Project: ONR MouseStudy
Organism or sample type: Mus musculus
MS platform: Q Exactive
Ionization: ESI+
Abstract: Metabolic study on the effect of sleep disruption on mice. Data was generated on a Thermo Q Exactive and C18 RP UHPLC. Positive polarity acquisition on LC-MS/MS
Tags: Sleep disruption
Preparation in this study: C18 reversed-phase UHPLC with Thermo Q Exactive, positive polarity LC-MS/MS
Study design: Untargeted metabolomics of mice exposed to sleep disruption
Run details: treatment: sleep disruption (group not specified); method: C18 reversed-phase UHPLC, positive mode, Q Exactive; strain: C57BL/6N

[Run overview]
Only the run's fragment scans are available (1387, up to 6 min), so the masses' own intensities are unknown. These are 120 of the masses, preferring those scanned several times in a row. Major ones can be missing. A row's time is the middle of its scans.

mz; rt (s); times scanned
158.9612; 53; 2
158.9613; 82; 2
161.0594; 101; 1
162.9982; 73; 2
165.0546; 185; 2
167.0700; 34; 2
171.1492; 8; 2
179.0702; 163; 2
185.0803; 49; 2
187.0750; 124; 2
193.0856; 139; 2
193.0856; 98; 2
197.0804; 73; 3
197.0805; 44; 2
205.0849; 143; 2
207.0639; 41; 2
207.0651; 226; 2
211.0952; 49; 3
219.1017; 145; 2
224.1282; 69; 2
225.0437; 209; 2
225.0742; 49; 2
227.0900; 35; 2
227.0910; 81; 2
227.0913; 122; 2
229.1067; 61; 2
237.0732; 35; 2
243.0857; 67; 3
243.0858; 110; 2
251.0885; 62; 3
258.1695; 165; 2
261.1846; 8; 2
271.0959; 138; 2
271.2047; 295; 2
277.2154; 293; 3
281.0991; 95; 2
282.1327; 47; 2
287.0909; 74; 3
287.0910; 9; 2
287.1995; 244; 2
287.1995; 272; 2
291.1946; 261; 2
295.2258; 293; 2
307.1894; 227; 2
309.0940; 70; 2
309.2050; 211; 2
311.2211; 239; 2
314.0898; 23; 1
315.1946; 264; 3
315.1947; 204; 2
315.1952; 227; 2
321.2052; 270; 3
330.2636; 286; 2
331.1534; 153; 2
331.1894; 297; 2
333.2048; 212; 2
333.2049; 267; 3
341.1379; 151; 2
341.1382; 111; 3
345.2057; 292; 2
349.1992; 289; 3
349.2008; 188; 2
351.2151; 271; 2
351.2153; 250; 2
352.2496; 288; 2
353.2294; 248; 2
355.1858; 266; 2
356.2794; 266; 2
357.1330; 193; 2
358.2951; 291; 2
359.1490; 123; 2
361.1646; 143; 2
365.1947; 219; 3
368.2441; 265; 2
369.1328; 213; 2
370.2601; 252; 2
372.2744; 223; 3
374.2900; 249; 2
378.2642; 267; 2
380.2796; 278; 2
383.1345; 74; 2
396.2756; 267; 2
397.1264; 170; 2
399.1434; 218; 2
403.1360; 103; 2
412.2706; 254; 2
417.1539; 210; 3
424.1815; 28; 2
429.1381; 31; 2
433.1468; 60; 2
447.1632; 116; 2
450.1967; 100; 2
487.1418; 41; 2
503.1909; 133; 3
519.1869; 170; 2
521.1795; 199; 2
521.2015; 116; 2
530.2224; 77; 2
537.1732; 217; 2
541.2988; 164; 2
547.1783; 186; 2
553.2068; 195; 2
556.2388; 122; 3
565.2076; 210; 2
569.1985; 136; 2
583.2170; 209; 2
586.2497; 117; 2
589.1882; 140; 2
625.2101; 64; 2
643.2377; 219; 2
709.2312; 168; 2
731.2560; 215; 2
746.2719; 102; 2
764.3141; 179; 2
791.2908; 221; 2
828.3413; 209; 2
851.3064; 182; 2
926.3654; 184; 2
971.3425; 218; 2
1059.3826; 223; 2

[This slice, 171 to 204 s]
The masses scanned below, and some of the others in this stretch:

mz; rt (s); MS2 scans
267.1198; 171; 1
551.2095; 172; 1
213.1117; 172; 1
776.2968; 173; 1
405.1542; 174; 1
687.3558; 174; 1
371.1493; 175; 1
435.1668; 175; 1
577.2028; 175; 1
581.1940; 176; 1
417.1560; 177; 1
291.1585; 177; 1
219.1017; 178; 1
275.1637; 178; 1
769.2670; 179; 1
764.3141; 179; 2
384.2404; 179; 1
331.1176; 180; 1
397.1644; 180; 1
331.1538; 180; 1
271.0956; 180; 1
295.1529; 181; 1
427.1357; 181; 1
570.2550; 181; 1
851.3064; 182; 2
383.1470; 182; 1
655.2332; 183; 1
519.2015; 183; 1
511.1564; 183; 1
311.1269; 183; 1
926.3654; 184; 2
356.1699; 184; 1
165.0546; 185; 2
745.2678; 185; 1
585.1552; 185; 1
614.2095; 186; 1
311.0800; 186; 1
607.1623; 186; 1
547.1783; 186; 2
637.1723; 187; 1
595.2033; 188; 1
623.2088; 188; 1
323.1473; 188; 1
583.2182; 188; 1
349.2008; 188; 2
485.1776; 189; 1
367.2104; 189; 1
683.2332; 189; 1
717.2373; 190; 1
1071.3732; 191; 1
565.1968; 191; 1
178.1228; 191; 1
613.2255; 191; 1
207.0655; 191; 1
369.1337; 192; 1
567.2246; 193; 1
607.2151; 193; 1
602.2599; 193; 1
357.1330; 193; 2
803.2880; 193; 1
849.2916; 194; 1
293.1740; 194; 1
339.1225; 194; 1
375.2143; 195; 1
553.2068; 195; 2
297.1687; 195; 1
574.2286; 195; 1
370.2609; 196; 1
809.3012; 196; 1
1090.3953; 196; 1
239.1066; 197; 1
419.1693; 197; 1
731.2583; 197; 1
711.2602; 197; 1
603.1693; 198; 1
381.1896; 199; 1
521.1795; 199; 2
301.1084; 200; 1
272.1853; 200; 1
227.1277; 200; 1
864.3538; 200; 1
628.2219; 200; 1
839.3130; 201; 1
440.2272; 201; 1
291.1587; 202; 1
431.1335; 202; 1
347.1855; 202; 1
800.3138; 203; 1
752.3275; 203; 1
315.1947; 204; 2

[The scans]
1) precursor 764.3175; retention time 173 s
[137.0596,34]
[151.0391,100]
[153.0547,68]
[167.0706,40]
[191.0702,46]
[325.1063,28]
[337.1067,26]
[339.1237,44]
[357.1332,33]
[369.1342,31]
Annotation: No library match. Formula: undetermined. Small ions: 153.0547 C8H9O3+.

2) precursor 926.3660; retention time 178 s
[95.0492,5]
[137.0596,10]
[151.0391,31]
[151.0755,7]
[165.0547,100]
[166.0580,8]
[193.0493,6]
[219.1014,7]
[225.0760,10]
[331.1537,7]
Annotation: [M+NH4]+ of C43H56O21; a weak lead is CC=C1C(OC2OC(CO)C(O)C(O)C2O)OC=C(C(=O)OC)C1CC(=O)OCC1OC(Oc2ccc(C3Oc4c(OC)cc(CCCO)cc4C3CO)cc2OC)C(O)C(O)C1O or something close to it.
Ranked candidates for C43H56O21 [M+NH4]+: 13% CC=C1C(OC2OC(CO)C(O)C(O)C2O)OC=C(C(=O)OC)C1CC(=O)OCC1OC(Oc2ccc(C3Oc4c(OC)cc(CCCO)cc4C3CO)cc2OC)C(O)C(O)C1O; 87% none of these
Peak formulas, by exact mass: 331.1537 C19H23O5+; 225.0760 C11H13O5+; 219.1014 C13H15O3+; 193.0493 C10H9O4+; 165.0547 C9H9O3+; 151.0755 C9H11O2+; 151.0391 C8H7O3+; 95.0492 C6H7O+

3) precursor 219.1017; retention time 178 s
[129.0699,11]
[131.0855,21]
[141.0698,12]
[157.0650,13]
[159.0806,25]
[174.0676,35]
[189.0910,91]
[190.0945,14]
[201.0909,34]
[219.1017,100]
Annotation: Composition C13H15O3+; not identified further.
Peak formulas, by exact mass: 219.1017 precursor; 201.0909 C13H13O2+ loss of H2O; 189.0910 C12H13O2+ loss of CH2O; 174.0676 C11H10O2+•; 159.0806 C11H11O+ loss of C2H4O2; 157.0650 C11H9O+ loss of C2H6O2; 141.0698 C11H9+ loss of C2H6O3; 131.0855 C10H11+ loss of C3H4O3; 129.0699 C10H9+ loss of C3H6O3

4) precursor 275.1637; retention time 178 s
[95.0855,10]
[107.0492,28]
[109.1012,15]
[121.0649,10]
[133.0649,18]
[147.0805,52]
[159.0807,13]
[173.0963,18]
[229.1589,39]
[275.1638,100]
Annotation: Composition C17H23O3+; not identified further. Likely class: Prenol lipids.
Peak formulas, by exact mass: 275.1638 precursor; 229.1589 C16H21O+ loss of CH2O2; 173.0963 C12H13O+; 159.0807 C11H11O+; 147.0805 C10H11O+; 133.0649 C9H9O+; 121.0649 C8H9O+; 109.1012 C8H13+; 107.0492 C7H7O+; 95.0855 C7H11+

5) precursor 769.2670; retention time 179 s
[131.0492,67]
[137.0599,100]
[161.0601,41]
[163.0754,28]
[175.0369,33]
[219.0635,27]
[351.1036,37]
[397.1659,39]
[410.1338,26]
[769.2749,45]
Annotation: Ion C37H46NaO16+, likely [M+Na]+ of C37H46O16; structure open. Another ion of the same compound would help confirm this.
Peak formulas, by exact mass: 769.2749 precursor; 351.1036 C15H20NaO8+; 219.0635 C10H12NaO4+; 175.0369 C8H8NaO3+; 163.0754 C10H11O2+; 161.0601 C10H9O2+; 131.0492 C9H7O+

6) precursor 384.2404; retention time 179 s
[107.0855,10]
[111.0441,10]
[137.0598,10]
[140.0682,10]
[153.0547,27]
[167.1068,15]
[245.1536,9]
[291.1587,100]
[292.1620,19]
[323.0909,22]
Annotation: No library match. Formula: undetermined. Small ions: 153.0547 C8H9O3+, 111.0441 C6H7O2+, 107.0855 C8H11+.

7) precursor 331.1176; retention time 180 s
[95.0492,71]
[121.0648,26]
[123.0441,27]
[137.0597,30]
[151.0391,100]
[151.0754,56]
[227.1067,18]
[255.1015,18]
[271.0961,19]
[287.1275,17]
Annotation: Ion C18H19O6+, likely [M+H]+ of C18H18O6; structure open.
Peak formulas, by exact mass: 287.1275 C17H19O4+ loss of CO2; 271.0961 C16H15O4+ loss of C2H4O2; 255.1015 C16H15O3+ loss of C2H4O3; 227.1067 C15H15O2+; 151.0754 C9H11O2+; 151.0391 C8H7O3+; 123.0441 C7H7O2+; 121.0648 C8H9O+; 95.0492 C6H7O+

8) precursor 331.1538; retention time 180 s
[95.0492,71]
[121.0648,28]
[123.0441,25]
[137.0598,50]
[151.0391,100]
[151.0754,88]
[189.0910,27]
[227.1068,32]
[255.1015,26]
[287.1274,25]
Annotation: Composition C19H23O5+; not identified further.
Peak formulas, by exact mass: 287.1274 C17H19O4+ loss of C2H4O; 255.1015 C16H15O3+ loss of C3H8O2; 227.1068 C15H15O2+; 189.0910 C12H13O2+; 151.0754 C9H11O2+; 151.0391 C8H7O3+; 123.0441 C7H7O2+; 121.0648 C8H9O+; 95.0492 C6H7O+

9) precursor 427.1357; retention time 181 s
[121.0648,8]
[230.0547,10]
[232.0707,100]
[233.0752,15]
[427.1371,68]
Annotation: Best ion formula, uncertain: C21H24NaO8+.
Ranked candidates for C21H24O8 [M+Na]+: 10% Nitidanin, COc1cc(C2Oc3cc(C=CCO)cc(OC)c3OC2CO)cc(OC)c1O; 10% COc1cc(C(=O)C(CO)Oc2c(OC)cc(C=CCO)cc2OC)ccc1O; 80% none of these
Peak formulas, by exact mass: 427.1371 precursor; 232.0707 C11H13NaO4+•; 121.0648 C8H9O+

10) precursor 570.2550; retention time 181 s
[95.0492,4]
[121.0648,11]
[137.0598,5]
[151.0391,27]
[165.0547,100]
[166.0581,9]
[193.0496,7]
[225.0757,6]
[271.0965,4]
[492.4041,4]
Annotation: Ion C27H40NO12+, likely [M+NH4]+ of C27H36O12; structure open.
Ranked candidates for C27H36O12 [M+NH4]+: 9% CC=C1C(OC2CC(CO)C(O)C(O)C2O)OC=C(C(=O)OC)C1CC(=O)OCC(OC)c1ccc(O)cc1 (in silico); 4% CC=C1C(OC2CC(CO)C(O)C(O)C2O)OC=C(C(=O)OC)C1CC(=O)OCCc1ccc(OC)c(O)c1 (in silico); 87% none of these
Peak formulas, by exact mass: 271.0965 C16H15O4+; 225.0757 C11H13O5+; 193.0496 C10H9O4+; 165.0547 C9H9O3+; 151.0391 C8H7O3+; 121.0648 C8H9O+; 95.0492 C6H7O+

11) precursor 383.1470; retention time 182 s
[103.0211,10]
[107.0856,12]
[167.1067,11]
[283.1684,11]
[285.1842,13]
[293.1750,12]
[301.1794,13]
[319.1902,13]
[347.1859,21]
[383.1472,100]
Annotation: Best ion formula, uncertain: C20H24NaO6+. A better scan would help confirm this.
Peak formulas, by exact mass: 383.1472 precursor; 167.1067 C10H15O2+; 107.0856 C8H11+

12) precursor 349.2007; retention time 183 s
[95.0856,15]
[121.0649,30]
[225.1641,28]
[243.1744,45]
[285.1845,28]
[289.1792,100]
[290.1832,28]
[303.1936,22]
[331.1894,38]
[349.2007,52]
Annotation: Composition C20H29O5+; not identified further. A better scan would help confirm this.
Peak formulas, by exact mass: 349.2007 precursor; 331.1894 C20H27O4+ loss of H2O; 289.1792 C18H25O3+ loss of C2H4O2; 285.1845 C19H25O2+ loss of CH2O2 + H2O; 243.1744 C17H23O+; 225.1641 C17H21+; 121.0649 C8H9O+; 95.0856 C7H11+

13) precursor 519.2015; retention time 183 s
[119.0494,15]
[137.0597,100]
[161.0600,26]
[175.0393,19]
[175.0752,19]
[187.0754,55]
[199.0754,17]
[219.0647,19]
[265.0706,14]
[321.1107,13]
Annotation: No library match. Candidate ion formulas, none certain: C30H31O8+, score 0.56. If C30H31O8+: assigned ions: 321.1107 C20H17O4+, 265.0706 C13H13O6+, 219.0647 C12H11O4+, 199.0754 C13H11O2+, 187.0754 C12H11O2+, 175.0752 C11H11O2+, 175.0393 C10H7O3+, 161.0600 C10H9O2+, 119.0494 C8H7O+.

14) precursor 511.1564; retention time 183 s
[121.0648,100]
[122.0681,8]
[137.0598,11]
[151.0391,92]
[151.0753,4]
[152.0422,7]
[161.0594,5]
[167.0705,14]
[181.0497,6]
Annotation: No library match. Candidate ion formulas, none certain: C22H27N2O12+, score 0.24. Small ions: 121.0648 C8H9O+.

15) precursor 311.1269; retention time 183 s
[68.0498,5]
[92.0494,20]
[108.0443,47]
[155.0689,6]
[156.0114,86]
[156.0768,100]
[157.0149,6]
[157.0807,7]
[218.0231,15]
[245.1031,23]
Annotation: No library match. Formula: undetermined. Small ions: 108.0443 C6H6NO+, 92.0494 C6H6N+.

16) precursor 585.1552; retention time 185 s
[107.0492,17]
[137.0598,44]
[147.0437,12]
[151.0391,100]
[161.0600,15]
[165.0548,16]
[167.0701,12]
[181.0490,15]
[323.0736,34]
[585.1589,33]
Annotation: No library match. Candidate ion formulas, none certain: C24H29N2O15+, score 0.51; C27H30NaO13+, score 0.13. If C24H29N2O15+: fragments: 323.0736 C10H15N2O10+, 181.0490 C9H9O4+, 167.0701 C9H11O3+, 165.0548 C9H9O3+, 161.0600 C10H9O2+, 151.0391 C8H7O3+, 147.0437 C9H7O2+, 107.0492 C7H7O+.

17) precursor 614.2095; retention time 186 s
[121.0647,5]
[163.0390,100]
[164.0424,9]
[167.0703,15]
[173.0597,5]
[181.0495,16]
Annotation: Ion C27H36NO15+, likely [M+NH4]+ of C27H32O15; structure open.
Peak formulas, by exact mass: 181.0495 C9H9O4+; 173.0597 C11H9O2+; 167.0703 C9H11O3+; 163.0390 C9H7O3+; 121.0647 C8H9O+

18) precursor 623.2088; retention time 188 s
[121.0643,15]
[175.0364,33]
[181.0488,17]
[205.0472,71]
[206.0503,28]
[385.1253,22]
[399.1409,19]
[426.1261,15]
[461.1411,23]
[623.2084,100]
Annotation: Best ion formula, uncertain: C31H36NaO12+.
Peak formulas, by exact mass: 623.2084 precursor; 461.1411 C21H26NaO10+; 426.1261 C21H23NaO8+•; 399.1409 C20H24NaO7+; 385.1253 C19H22NaO7+; 205.0472 C9H10NaO4+; 181.0488 C9H9O4+; 175.0364 C8H8NaO3+; 121.0643 C8H9O+

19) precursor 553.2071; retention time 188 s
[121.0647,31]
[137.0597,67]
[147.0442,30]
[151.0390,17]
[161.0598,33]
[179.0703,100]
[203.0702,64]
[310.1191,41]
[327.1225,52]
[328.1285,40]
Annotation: Best ion formula, uncertain: C30H33O10+.
Peak formulas, by exact mass: 327.1225 C19H19O5+; 310.1191 C19H18O4+•; 203.0702 C12H11O3+; 179.0703 C10H11O3+; 161.0598 C10H9O2+; 151.0390 C8H7O3+; 147.0442 C9H7O2+; 121.0647 C8H9O+

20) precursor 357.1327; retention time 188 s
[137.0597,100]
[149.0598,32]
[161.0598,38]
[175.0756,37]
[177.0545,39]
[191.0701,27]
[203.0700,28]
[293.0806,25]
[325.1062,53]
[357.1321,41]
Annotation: Composition C20H21O6+; not identified further. A better scan would help confirm this.
Peak formulas, by exact mass: 357.1321 precursor; 325.1062 C19H17O5+ loss of CH4O; 293.0806 C18H13O4+; 203.0700 C12H11O3+; 191.0701 C11H11O3+; 177.0545 C10H9O3+; 175.0756 C11H11O2+; 161.0598 C10H9O2+; 149.0598 C9H9O2+

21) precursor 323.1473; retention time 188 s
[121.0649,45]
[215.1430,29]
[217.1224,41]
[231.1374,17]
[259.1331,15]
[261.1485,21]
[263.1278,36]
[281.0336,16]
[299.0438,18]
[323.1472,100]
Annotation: Best ion formula, uncertain: C17H23O6+.
Peak formulas, by exact mass: 323.1472 precursor; 263.1278 C15H19O4+ loss of C2H4O2; 261.1485 C16H21O3+ loss of CH2O3; 259.1331 C16H19O3+ loss of CH2O2 + H2O; 231.1374 C15H19O2+ loss of C2H4O4; 217.1224 C14H17O2+; 215.1430 C15H19O+; 121.0649 C8H9O+

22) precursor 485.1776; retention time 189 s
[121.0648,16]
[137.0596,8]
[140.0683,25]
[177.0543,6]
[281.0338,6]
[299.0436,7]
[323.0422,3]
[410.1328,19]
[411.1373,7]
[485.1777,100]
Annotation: Ion C24H30NaO9+, likely [M+Na]+ of C24H30O9; structure open.
Peak formulas, by exact mass: 485.1777 precursor; 410.1328 C21H23NaO7+•; 177.0543 C10H9O3+; 121.0648 C8H9O+

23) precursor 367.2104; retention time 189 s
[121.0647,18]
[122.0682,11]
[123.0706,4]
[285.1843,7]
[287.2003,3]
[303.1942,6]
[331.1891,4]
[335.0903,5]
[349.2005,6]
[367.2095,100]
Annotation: Ion C20H31O6+, likely [M+H]+ of C20H30O6; structure open. A better scan would help confirm this.
Peak formulas, by exact mass: 367.2095 precursor; 349.2005 C20H29O5+ loss of H2O; 331.1891 C20H27O4+ loss of 2 H2O; 303.1942 C19H27O3+ loss of CH2O2 + H2O; 287.2003 C19H27O2+ loss of CH4O4; 285.1843 C19H25O2+; 121.0647 C8H9O+

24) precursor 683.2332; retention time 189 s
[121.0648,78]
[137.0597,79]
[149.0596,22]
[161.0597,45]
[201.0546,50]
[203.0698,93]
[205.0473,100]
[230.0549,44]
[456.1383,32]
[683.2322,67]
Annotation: Best ion formula, uncertain: C33H40NaO14+. A better scan would help confirm this.
Peak formulas, by exact mass: 683.2322 precursor; 456.1383 C22H25NaO9+•; 230.0549 C11H11NaO4+•; 205.0473 C9H10NaO4+; 203.0698 C12H11O3+; 201.0546 C12H9O3+; 161.0597 C10H9O2+; 149.0596 C9H9O2+; 121.0648 C8H9O+

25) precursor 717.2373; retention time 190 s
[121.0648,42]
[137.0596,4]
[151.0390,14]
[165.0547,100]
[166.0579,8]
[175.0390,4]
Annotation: Ion C35H41O16+, likely [M+H]+ of C35H40O16; structure open.
Peak formulas, by exact mass: 175.0390 C10H7O3+; 165.0547 C9H9O3+; 151.0390 C8H7O3+; 121.0648 C8H9O+

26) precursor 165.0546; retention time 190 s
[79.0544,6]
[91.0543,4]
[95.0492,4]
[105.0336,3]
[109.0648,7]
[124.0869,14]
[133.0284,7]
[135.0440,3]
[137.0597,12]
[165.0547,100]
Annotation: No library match. Formula: undetermined. Neutral losses: CH2O to 135.0440, CH4O to 133.0284, C2H2O3 to 91.0543, C3H2O3 to 79.0544. Small ions: 109.0648 C7H9O+, 95.0492 C6H7O+, 91.0543 C7H7+, 79.0544 C6H7+.

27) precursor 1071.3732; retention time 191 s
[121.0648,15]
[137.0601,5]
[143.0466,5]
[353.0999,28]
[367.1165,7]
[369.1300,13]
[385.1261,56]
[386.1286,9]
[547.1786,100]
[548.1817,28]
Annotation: Best ion formula, uncertain: C50H64NaO24+. Another ion of the same compound would help confirm this. Some main peaks are unassigned, so the spectrum may be mixed.

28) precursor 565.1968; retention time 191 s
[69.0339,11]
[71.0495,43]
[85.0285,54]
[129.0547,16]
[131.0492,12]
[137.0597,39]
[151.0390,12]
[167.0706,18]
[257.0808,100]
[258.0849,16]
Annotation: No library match. Candidate ion formulas, none certain: C33H29N2O7+, score 0.10. Small ions: 129.0547 C6H9O3+, 85.0285 C4H5O2+, 71.0495 C4H7O+, 69.0339 C4H5O+.

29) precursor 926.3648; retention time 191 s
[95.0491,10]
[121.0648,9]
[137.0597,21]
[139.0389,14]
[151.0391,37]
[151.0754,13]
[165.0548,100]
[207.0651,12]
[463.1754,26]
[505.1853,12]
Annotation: Ion C43H60NO21+, likely [M+NH4]+ of C43H56O21; structure open.
Ranked candidates for C43H56O21 [M+NH4]+: 13% CC=C1C(OC2OC(CO)C(O)C(O)C2O)OC=C(C(=O)OC)C1CC(=O)OCC1OC(Oc2ccc(C3Oc4c(OC)cc(CCCO)cc4C3CO)cc2OC)C(O)C(O)C1O; 5% CC=C1C(OC2OC(CO)C(O)C(O)C2O)OC=C(C(=O)OC)C1CC(=O)OCCCc1cc(OC)c2c(c1)C(CO)C(c1ccc(OC3OC(CO)C(O)C(O)C3O)c(OC)c1)O2; 82% none of these
Peak formulas, by exact mass: 505.1853 C29H29O8+; 463.1754 C27H27O7+; 207.0651 C11H11O4+; 165.0548 C9H9O3+; 151.0754 C9H11O2+; 151.0391 C8H7O3+; 139.0389 C7H7O3+; 121.0648 C8H9O+; 95.0491 C6H7O+

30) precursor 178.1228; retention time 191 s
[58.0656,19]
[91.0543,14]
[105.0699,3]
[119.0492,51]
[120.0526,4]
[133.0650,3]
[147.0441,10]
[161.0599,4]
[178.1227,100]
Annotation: Composition C11H16NO+; not identified further.
Ranked candidates for C11H16NO [M]+: 16% (2-formylphenyl)methyl-trimethylazanium, C[N+](C)(C)Cc1ccccc1C=O; 9% trimethyl(phenacyl)azanium, C[N+](C)(C)CC(=O)c1ccccc1; 6% (3-formylphenyl)methyl-trimethylazanium, C[N+](C)(C)Cc1cccc(C=O)c1; 69% none of these
Peak formulas, by exact mass: 178.1227 precursor; 133.0650 C9H9O+ loss of C2H7N; 119.0492 C8H7O+ loss of C3H9N; 105.0699 C8H9+ loss of C3H7NO; 91.0543 C7H7+ loss of C4H9NO; 58.0656 C3H8N+

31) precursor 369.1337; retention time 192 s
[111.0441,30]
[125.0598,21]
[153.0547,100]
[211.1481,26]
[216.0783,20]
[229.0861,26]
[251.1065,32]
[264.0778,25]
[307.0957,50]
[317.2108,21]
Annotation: Likely calcium adduct ion: CaC15H25N2O6+.

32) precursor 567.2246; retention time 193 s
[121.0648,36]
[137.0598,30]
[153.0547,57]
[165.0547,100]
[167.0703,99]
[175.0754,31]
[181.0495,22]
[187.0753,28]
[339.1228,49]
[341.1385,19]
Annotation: Best ion formula, uncertain: C31H35O10+. A better scan would help confirm this.
Peak formulas, by exact mass: 341.1385 C20H21O5+; 339.1228 C20H19O5+; 187.0753 C12H11O2+; 181.0495 C9H9O4+; 175.0754 C11H11O2+; 167.0703 C9H11O3+; 165.0547 C9H9O3+; 153.0547 C8H9O3+; 121.0648 C8H9O+

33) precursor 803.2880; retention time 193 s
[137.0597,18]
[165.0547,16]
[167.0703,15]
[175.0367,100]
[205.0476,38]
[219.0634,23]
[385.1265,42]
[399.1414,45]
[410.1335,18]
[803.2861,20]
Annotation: Ion C41H48NaO15+, likely [M+Na]+ of C41H48O15; structure open.
Ranked candidates for C41H48O15 [M+Na]+: 21% COc1cc(C(O)C(CO)Oc2ccc(C(O)C(CO)Oc3c(OC)cc(C4Oc5c(OC)cc(C=CCO)cc5C4CO)cc3OC)cc2OC)ccc1O (in silico); 79% none of these
Peak formulas, by exact mass: 803.2861 precursor; 410.1335 C21H23NaO7+•; 399.1414 C20H24NaO7+; 219.0634 C10H12NaO4+; 205.0476 C9H10NaO4+; 175.0367 C8H8NaO3+; 167.0703 C9H11O3+; 165.0547 C9H9O3+

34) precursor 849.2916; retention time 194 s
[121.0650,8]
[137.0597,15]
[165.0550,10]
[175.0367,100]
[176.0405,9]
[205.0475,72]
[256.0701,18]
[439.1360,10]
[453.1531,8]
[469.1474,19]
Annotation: Ion C42H50NaO17+, likely [M+Na]+ of C42H50O17; structure open.
Peak formulas, by exact mass: 439.1360 C22H24NaO8+; 256.0701 C13H13NaO4+•; 205.0475 C9H10NaO4+; 175.0367 C8H8NaO3+; 165.0550 C9H9O3+; 121.0650 C8H9O+

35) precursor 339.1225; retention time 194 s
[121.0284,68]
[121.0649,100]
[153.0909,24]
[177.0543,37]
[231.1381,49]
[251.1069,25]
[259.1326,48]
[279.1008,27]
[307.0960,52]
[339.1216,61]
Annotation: Best ion formula, uncertain: C20H19O5+.
Peak formulas, by exact mass: 339.1216 precursor; 307.0960 C19H15O4+ loss of CH4O; 279.1008 C18H15O3+ loss of C2H4O2; 251.1069 C17H15O2+ loss of C3H4O3; 177.0543 C10H9O3+; 153.0909 C9H13O2+; 121.0649 C8H9O+; 121.0284 C7H5O2+

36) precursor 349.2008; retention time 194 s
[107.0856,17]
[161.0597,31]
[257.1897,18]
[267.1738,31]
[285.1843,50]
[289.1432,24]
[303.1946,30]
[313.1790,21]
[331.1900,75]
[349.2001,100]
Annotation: Appears at about the same time as scan 23, and together they fit one molecule, C20H30O6, as [M+H]+ there and [M+H-H2O]+ here. That would make the ion C20H29O5+.
Peak formulas, by exact mass: 349.2001 precursor; 331.1900 C20H27O4+ loss of H2O; 313.1790 C20H25O3+ loss of 2 H2O; 303.1946 C19H27O3+ loss of CH2O2; 289.1432 C17H21O4+ loss of C3H8O; 285.1843 C19H25O2+ loss of CH2O2 + H2O; 267.1738 C19H23O+; 257.1897 C18H25O+ loss of C2H4O4; 161.0597 C10H9O2+; 107.0856 C8H11+

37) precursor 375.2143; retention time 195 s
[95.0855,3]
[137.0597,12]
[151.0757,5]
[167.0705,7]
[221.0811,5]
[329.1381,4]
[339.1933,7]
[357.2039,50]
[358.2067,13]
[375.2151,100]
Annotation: Best ion formula, uncertain: C20H32NaO5+.
Ranked candidates for C20H32O5 [M+Na]+: 6% Prostaglandin E2, CCCCCC(O)C=CC1C(O)CC(=O)C1CC=CCCCC(=O)O; 4% CC(C)C1CC2C3(C)CC4(O)OC(C5C(C)C(O)CC53O)C2(O)C14C; 90% none of these
Peak formulas, by exact mass: 375.2151 precursor; 357.2039 C20H30NaO4+ loss of H2O; 221.0811 C12H13O4+; 167.0705 C9H11O3+; 151.0757 C9H11O2+; 95.0855 C7H11+

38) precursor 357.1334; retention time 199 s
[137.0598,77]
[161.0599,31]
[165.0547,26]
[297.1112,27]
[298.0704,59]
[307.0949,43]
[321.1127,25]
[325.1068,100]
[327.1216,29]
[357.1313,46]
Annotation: Composition C20H21O6+; not identified further.
Peak formulas, by exact mass: 357.1313 precursor; 327.1216 C19H19O5+ loss of CH2O; 325.1068 C19H17O5+ loss of CH4O; 321.1127 C20H17O4+ loss of 2 H2O; 307.0949 C19H15O4+; 297.1112 C18H17O4+ loss of C2H4O2; 165.0547 C9H9O3+; 161.0599 C10H9O2+

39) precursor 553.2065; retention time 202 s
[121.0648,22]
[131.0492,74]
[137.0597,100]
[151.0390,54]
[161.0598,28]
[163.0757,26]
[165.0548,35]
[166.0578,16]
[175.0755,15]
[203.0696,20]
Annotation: Best ion formula, uncertain: C30H33O10+.
Peak formulas, by exact mass: 203.0696 C12H11O3+; 175.0755 C11H11O2+; 165.0548 C9H9O3+; 163.0757 C10H11O2+; 161.0598 C10H9O2+; 151.0390 C8H7O3+; 131.0492 C9H7O+; 121.0648 C8H9O+

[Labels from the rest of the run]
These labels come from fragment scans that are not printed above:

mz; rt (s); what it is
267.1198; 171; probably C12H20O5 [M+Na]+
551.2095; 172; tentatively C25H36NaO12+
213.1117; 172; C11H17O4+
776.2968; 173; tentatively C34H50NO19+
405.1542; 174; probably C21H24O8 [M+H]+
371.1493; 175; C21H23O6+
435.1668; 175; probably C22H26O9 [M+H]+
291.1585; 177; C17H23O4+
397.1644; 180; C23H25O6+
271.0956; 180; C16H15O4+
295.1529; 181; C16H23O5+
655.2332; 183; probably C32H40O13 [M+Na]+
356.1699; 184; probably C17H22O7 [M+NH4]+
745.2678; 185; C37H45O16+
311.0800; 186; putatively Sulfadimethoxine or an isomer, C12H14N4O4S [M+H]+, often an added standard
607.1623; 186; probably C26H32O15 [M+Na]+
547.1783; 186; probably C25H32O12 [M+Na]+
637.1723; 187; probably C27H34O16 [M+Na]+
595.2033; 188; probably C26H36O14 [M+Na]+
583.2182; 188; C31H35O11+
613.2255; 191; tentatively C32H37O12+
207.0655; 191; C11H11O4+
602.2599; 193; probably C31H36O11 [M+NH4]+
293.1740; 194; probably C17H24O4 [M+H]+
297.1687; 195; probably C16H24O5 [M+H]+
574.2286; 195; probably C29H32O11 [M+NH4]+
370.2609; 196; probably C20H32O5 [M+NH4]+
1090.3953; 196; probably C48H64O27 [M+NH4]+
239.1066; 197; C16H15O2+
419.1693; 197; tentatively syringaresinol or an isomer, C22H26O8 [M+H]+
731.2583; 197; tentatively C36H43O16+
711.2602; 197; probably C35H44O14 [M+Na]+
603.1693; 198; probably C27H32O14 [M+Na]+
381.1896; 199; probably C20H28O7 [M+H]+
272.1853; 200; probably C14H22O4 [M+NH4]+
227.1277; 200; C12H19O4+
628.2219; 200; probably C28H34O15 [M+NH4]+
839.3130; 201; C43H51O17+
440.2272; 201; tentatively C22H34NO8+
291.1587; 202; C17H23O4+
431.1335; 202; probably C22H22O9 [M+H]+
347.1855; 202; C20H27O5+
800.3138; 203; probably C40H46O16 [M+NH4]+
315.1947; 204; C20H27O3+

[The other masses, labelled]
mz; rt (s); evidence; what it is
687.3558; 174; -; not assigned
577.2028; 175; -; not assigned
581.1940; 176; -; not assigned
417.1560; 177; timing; probably [M+H-H2O]+ of the molecule that gives 435.1668 (C22H26O9)
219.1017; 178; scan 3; C13H15O3+
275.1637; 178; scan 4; C17H23O3+
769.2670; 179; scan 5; probably C37H46O16 [M+Na]+
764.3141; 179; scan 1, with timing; probably [M+NH4]+ of the molecule that gives 769.2670 (C37H46O16)
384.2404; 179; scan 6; not assigned
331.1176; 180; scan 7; probably C18H18O6 [M+H]+
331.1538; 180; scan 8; C19H23O5+
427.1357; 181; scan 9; tentatively C21H24NaO8+
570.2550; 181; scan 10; probably C27H36O12 [M+NH4]+
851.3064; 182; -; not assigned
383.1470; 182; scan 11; tentatively C20H24NaO6+
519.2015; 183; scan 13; not assigned
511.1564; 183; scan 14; not assigned
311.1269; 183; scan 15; not assigned
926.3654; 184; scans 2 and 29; tentatively CC=C1C(OC2OC(CO)C(O)C(O)C2O)OC=C(C(=O)OC)C1CC(=O)OCC1OC(Oc2ccc(C3Oc4c(OC)cc(CCCO)cc4C3CO)cc2OC)C(O)C(O)C1O or an isomer, C43H56O21 [M+NH4]+
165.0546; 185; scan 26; not assigned
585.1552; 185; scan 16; not assigned
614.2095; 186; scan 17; probably C27H32O15 [M+NH4]+
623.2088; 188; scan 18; tentatively C31H36NaO12+
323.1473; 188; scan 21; tentatively C17H23O6+
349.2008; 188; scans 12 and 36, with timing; probably [M+H-H2O]+ of the molecule that gives 367.2104 (C20H30O6)
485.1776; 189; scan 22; probably C24H30O9 [M+Na]+
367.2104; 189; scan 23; probably C20H30O6 [M+H]+
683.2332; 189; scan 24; tentatively C33H40NaO14+
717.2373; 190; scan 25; probably C35H40O16 [M+H]+
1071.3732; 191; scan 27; tentatively C50H64NaO24+ (the spectrum may be mixed)
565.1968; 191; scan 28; not assigned
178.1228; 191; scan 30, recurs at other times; C11H16NO+ (perhaps background, or a peak's tail)
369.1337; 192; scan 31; probably a calcium adduct ion
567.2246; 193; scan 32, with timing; probably [M+H-H2O]+ of the molecule that gives 602.2599 (C31H36O11)
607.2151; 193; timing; probably [M+Na]+ of the molecule that gives 602.2599 (C31H36O11)
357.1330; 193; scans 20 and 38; probably C20H21O6+
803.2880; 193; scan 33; probably C41H48O15 [M+Na]+
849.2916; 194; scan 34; probably C42H50O17 [M+Na]+
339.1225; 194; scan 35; tentatively C20H19O5+
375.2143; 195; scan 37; tentatively C20H32NaO5+
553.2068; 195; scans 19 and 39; tentatively C30H33O10+
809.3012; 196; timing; probably [M+H-H2O]+ of the molecule that gives 849.2916 (C42H50O17)
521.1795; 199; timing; probably [M+H-2H2O]+ of the molecule that gives 574.2286 (C29H32O11)
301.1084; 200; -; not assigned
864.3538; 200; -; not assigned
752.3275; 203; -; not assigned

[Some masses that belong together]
- At 175 s, 2 masses probably come from one molecule, C22H26O9: 435.1668 [M+H]+ and 417.1560 [M+H-H2O]+.
- At 179 s, 2 masses probably come from one molecule, C37H46O16: 769.2670 [M+Na]+ and 764.3141 [M+NH4]+.
- At 189 s, 2 masses probably come from one molecule, C20H30O6: 367.2104 [M+H]+ and 349.2008 [M+H-H2O]+.
- At 193 s, 3 masses probably come from one molecule, C31H36O11: 602.2599 [M+NH4]+, 607.2151 [M+Na]+ and 567.2246 [M+H-H2O]+.
- At 194 s, 2 masses probably come from one molecule, C42H50O17: 849.2916 [M+Na]+ and 809.3012 [M+H-H2O]+.
- At 195 s, 2 masses probably come from one molecule, C29H32O11: 574.2286 [M+NH4]+ and 521.1795 [M+H-2H2O]+.